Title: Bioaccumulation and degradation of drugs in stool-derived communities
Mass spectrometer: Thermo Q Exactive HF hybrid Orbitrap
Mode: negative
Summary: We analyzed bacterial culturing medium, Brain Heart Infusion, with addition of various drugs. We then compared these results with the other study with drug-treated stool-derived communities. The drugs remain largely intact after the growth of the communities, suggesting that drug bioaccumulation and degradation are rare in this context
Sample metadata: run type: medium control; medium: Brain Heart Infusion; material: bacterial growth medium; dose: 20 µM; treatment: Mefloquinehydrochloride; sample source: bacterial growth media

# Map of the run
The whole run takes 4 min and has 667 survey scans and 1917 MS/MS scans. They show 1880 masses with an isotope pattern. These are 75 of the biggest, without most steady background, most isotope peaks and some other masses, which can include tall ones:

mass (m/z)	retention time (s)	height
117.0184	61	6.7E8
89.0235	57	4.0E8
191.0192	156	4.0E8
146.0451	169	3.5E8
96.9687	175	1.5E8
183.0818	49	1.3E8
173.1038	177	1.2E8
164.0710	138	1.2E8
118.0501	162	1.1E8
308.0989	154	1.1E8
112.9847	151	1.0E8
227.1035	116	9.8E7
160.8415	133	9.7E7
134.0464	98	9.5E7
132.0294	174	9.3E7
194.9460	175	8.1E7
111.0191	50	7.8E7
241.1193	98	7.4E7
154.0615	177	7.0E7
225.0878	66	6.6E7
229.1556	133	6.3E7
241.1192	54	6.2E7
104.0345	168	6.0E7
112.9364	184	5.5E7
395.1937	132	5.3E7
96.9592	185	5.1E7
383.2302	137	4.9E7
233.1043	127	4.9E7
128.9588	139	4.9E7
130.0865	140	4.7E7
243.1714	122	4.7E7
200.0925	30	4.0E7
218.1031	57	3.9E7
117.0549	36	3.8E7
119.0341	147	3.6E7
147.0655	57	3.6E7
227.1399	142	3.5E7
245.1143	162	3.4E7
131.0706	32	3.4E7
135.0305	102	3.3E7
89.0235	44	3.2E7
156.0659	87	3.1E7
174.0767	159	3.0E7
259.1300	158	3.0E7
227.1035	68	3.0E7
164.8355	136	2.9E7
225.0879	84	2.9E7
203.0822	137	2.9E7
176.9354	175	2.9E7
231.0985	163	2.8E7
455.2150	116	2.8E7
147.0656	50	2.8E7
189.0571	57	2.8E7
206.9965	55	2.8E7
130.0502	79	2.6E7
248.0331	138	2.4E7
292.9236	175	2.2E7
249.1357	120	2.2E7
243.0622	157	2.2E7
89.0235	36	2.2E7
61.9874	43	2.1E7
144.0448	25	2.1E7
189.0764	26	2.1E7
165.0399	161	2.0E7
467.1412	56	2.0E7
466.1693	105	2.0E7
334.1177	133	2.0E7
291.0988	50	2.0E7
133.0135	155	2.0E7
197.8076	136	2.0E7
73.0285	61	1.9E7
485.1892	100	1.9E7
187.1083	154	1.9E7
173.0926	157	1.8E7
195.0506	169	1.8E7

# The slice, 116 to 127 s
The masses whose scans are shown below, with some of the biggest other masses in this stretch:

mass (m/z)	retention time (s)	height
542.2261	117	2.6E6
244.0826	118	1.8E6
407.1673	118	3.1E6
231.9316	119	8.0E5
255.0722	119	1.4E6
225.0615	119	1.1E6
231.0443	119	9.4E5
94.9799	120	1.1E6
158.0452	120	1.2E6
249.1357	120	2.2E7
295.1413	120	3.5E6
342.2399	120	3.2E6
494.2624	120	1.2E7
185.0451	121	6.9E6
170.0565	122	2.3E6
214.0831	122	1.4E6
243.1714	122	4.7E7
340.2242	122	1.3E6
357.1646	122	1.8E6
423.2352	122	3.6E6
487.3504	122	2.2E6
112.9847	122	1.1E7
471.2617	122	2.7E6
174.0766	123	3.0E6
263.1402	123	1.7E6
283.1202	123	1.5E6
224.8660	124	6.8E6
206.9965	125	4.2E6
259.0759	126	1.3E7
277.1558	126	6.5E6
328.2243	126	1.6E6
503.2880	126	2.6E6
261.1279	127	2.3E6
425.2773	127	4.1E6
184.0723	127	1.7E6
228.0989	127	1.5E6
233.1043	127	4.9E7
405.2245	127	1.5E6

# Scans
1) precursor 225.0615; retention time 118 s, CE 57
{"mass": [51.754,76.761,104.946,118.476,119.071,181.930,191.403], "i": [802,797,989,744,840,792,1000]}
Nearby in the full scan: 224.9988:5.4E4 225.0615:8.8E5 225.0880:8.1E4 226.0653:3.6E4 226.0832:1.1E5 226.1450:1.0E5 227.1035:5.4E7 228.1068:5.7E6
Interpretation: Ion formula probably C7H13O8-. Some main peaks are unassigned, so the spectrum may be mixed.

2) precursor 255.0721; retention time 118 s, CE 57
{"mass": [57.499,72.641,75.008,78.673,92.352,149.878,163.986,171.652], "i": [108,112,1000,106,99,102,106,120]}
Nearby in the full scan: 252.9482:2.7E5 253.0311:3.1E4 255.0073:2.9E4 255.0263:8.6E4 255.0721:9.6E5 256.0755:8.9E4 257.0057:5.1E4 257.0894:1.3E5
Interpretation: Composition C8H15O9-; not identified further. A better scan would help confirm this. (p = 0.90).
Peak formulas, by exact mass:
75.008 = C2H3O3-
Structure candidates, most likely first:
Gluconic acid, O=C(O)C(O)C(O)C(O)C(O)CO as [M+CH3COO]-: 0.29
2,3,4,5,6,7,8-heptahydroxyoctanoic acid, O=C(O)C(O)C(O)C(O)C(O)C(O)C(O)CO as [M-H]-: 0.07
something else: 0.64

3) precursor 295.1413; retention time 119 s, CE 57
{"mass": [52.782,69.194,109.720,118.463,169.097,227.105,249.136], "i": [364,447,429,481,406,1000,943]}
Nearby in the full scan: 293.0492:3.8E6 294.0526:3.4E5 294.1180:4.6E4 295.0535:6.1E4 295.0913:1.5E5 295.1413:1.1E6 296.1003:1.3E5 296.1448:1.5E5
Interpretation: Ion formula probably C13H19N4O4-.

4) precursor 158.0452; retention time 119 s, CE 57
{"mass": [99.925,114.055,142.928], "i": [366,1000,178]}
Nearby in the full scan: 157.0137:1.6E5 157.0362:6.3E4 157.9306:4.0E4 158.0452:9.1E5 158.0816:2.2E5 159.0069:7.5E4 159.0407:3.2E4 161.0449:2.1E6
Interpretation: C6H8NO4-; most likely C6H9NO4 as [M-H]-. No structure assigned. (p = 0.86).
Peak formulas, by exact mass:
114.055 = C5H8NO2- (loss of CO2)
Structure candidates for C6H9NO4 [M-H]-, most likely first:
CCG-IV, NC(C(=O)O)C1CC1C(=O)O: 0.10
3-(carboxymethyl)azetidine-2-carboxylic acid, O=C(O)CC1CNC1C(=O)O: 0.03
something else: 0.87

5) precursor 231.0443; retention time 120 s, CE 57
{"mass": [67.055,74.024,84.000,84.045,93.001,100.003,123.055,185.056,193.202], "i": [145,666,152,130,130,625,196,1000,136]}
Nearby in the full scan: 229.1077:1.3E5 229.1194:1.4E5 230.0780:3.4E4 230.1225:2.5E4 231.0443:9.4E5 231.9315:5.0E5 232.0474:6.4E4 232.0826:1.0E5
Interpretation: C8H11N2O4S-; most likely C8H12N2O4S as [M-H]-. No structure assigned. (p = 0.95).
Peak formulas, by exact mass:
185.056 = C7H9N2O4- (loss of CH2S)
123.055 = C6H7N2O-
100.003 = C3H2NO3-
93.001 = C2H5O2S-
84.045 = C4H6NO-
74.024 = C2H4NO2-
67.055 = C5H7-

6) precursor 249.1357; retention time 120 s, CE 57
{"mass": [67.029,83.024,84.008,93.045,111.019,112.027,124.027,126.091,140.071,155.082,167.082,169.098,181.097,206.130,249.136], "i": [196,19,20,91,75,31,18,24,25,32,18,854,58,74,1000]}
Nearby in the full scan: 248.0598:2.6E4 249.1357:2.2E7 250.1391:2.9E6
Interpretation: [M-H]- of C12H18N4O2; a weak lead is Cyclo(histidyl-leucyl), CC(C)CC1NC(=O)C(Cc2cnc[nH]2)NC1=O or something close to it. (p = 0.66).
Peak formulas, by exact mass:
249.136 = C12H17N4O2- precursor
206.130 = C11H16N3O- (loss of HNCO)
181.097 = C9H13N2O2- (loss of C3H4N2)
169.098 = C8H13N2O2- (loss of C4H4N2)
111.019 = C4H3N2O2-
93.045 = C5H5N2-
67.029 = C3H3N2-

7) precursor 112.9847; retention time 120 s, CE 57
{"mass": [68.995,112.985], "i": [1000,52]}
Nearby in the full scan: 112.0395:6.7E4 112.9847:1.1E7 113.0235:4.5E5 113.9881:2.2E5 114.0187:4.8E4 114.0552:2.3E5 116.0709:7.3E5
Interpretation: Likely Trifluoroacetic acid, O=C(O)C(F)(F)F (C2HF3O2, [M-H]-). A better scan would help confirm this. (p = 0.77).
Peak formulas, by exact mass:
112.985 = C2F3O2- precursor
68.995 = CF3- (loss of CO2)
Structure candidates for C2HF3O2 [M-H]-, most likely first:
Trifluoroacetic acid, O=C(O)C(F)(F)F: 0.77
something else: 0.23

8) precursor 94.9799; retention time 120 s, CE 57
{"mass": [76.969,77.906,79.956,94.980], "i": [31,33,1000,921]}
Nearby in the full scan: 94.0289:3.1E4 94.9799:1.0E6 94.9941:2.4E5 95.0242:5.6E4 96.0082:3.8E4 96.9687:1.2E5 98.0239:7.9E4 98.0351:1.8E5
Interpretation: Ion formula probably CH3O3S-. (p = 0.54).
Structure candidates for CH4O3S [M-H]-, most likely first:
Methanesulfonic acid, CS(=O)(=O)O: 0.49
something else: 0.51

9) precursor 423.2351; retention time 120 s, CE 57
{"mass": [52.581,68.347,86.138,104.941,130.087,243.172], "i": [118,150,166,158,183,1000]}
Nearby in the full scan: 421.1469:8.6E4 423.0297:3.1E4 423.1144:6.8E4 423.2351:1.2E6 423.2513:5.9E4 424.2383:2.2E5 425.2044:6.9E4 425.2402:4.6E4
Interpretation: Ion formula probably C18H35N2O9-. This ion alone may not settle the call. (p = 0.70).
Peak formulas, by exact mass:
130.087 = C6H12NO2-

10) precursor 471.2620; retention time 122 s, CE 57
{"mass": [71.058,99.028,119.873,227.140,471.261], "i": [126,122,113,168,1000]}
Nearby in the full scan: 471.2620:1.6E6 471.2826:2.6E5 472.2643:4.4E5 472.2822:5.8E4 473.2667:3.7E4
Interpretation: Ion formula probably C25H35N4O5-. This ion alone may not settle the call.

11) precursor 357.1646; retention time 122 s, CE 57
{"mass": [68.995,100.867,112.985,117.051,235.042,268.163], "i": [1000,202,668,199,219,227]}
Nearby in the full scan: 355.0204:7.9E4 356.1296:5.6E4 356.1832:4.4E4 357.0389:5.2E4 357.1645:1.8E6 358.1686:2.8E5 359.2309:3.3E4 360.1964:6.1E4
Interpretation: Composition C14H24F3N2O5-; not identified further. (p = 0.98). Class: Carboxylic acids and derivatives. This ion alone may not settle the call.
Peak formulas, by exact mass:
117.051 = C6H7F2-
112.985 = C2F3O2-
68.995 = CF3-

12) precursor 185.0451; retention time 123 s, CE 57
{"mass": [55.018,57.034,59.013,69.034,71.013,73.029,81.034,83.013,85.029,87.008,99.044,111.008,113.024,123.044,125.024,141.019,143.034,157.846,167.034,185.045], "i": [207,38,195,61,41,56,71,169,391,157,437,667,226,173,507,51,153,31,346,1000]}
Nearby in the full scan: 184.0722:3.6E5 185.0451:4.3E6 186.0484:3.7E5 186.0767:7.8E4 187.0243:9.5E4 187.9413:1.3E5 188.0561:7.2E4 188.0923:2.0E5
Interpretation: Ion formula probably C8H9O5-. This spectrum alone may not be enough to confirm it. (p = 0.54).
Peak formulas, by exact mass:
185.045 = C8H9O5- precursor
167.034 = C8H7O4- (loss of H2O)
143.034 = C6H7O4- (loss of C2H2O)
141.019 = C6H5O4- (loss of C2H4O)
125.024 = C6H5O3- (loss of C2H4O2)
123.044 = C7H7O2- (loss of CH2O3)
113.024 = C5H5O3- (loss of C3H4O2)
111.008 = C5H3O3- (loss of C3H6O2)
99.044 = C5H7O2- (loss of C3H2O3)
87.008 = C3H3O3- (loss of C5H6O2)
85.029 = C4H5O2-
83.013 = C4H3O2-
81.034 = C5H5O-
73.029 = C3H5O2-
71.013 = C3H3O2-
69.034 = C4H5O-
59.013 = C2H3O2-
57.034 = C3H5O-
55.018 = C3H3O-

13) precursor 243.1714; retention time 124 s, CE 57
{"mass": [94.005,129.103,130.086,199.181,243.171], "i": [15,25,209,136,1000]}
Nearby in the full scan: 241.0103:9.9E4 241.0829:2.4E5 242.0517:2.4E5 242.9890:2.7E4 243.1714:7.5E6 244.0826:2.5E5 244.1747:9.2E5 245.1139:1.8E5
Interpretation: C12H23N2O3-; most likely C12H24N2O3 as [M-H]-. No structure assigned. (p = 1.00).
Peak formulas, by exact mass:
243.171 = C12H23N2O3- precursor
199.181 = C11H23N2O- (loss of CO2)
130.086 = C6H12NO2-
129.103 = C6H13N2O-

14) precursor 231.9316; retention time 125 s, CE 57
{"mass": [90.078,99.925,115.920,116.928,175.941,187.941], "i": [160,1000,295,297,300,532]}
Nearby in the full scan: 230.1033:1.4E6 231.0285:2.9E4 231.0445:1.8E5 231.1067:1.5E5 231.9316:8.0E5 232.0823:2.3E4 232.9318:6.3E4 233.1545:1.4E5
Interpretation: Likely inorganic or metal-containing ion. (p = 0.80)

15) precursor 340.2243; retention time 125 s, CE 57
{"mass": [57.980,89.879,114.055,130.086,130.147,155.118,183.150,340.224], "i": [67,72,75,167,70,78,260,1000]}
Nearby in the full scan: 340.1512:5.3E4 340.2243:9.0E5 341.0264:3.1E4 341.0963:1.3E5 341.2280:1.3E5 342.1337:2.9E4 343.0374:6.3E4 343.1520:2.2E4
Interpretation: [M-H]- of C17H31N3O4; probably diprotin A, CCC(C)C(N)C(=O)N1CCCC1C(=O)NC(C(=O)O)C(C)CC or a near isomer. (p = 0.82).
Peak formulas, by exact mass:
340.224 = C17H30N3O4- precursor
183.150 = C10H19N2O-
155.118 = C8H15N2O-
130.086 = C6H12NO2-
114.055 = C5H8NO2-
Structure candidates for C17H31N3O4 [M-H]-, most likely first:
diprotin A, CCC(C)C(N)C(=O)N1CCCC1C(=O)NC(C(=O)O)C(C)CC: 0.18
Leu-Pro-Ile, CCC(C)C(NC(=O)C1CCCN1C(=O)C(N)CC(C)C)C(=O)O: 0.05
something else: 0.77

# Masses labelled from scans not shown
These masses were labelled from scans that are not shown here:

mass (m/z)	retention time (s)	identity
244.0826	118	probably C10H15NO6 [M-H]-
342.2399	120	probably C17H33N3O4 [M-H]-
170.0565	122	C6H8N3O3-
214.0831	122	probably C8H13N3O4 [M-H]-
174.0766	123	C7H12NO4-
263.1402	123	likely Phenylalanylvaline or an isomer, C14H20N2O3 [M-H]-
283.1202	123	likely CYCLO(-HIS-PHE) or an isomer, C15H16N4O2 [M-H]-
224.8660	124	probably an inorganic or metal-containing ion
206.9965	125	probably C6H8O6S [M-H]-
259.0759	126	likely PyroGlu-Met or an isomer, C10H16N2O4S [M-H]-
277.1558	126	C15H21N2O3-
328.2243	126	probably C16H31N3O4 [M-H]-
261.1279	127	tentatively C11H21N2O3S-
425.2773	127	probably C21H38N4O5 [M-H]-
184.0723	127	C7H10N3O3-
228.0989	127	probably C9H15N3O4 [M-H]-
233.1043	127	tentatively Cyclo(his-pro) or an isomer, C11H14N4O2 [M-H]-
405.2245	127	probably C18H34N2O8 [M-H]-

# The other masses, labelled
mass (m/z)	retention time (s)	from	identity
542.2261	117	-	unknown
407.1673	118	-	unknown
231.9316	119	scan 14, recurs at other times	probably an inorganic or metal-containing ion (perhaps background, or a peak's tail)
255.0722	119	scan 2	probably C8H15O9-
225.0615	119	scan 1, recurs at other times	tentatively C7H13O8- (the spectrum may be mixed) (perhaps background, or a peak's tail)
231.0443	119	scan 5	probably C8H12N2O4S [M-H]-
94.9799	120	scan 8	tentatively CH3O3S-
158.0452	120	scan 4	probably C6H9NO4 [M-H]-
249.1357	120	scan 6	tentatively Cyclo(histidyl-leucyl) or an isomer, C12H18N4O2 [M-H]-
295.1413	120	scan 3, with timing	probably [M+HCOO]- of the molecule that gives 249.1357 (tentatively Cyclo(histidyl-leucyl) or an isomer)
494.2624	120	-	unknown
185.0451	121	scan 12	tentatively C8H9O5-
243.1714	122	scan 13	probably C12H24N2O3 [M-H]-
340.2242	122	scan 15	likely diprotin A or an isomer, C17H31N3O4 [M-H]-
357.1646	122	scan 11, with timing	probably [M+CF3COO]- of the molecule that gives 243.1714 (C12H24N2O3)
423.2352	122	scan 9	tentatively C18H35N2O9-
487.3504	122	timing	probably [2M-H]- of the molecule that gives 243.1714 (C12H24N2O3)
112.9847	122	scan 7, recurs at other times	likely Trifluoroacetic acid, C2HF3O2 [M-H]-, usually a lab contaminant (perhaps background, or a peak's tail)
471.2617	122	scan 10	tentatively C25H35N4O5-
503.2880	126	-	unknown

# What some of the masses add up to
- At 120 s, 2 masses probably come from one molecule, tentatively Cyclo(histidyl-leucyl) or an isomer (C12H18N4O2): 249.1357 [M-H]- and 295.1413 [M+HCOO]-.
- At 122 s, 3 masses probably come from one molecule, C12H24N2O3: 243.1714 [M-H]-, 357.1646 [M+CF3COO]- and 487.3504 [2M-H]-.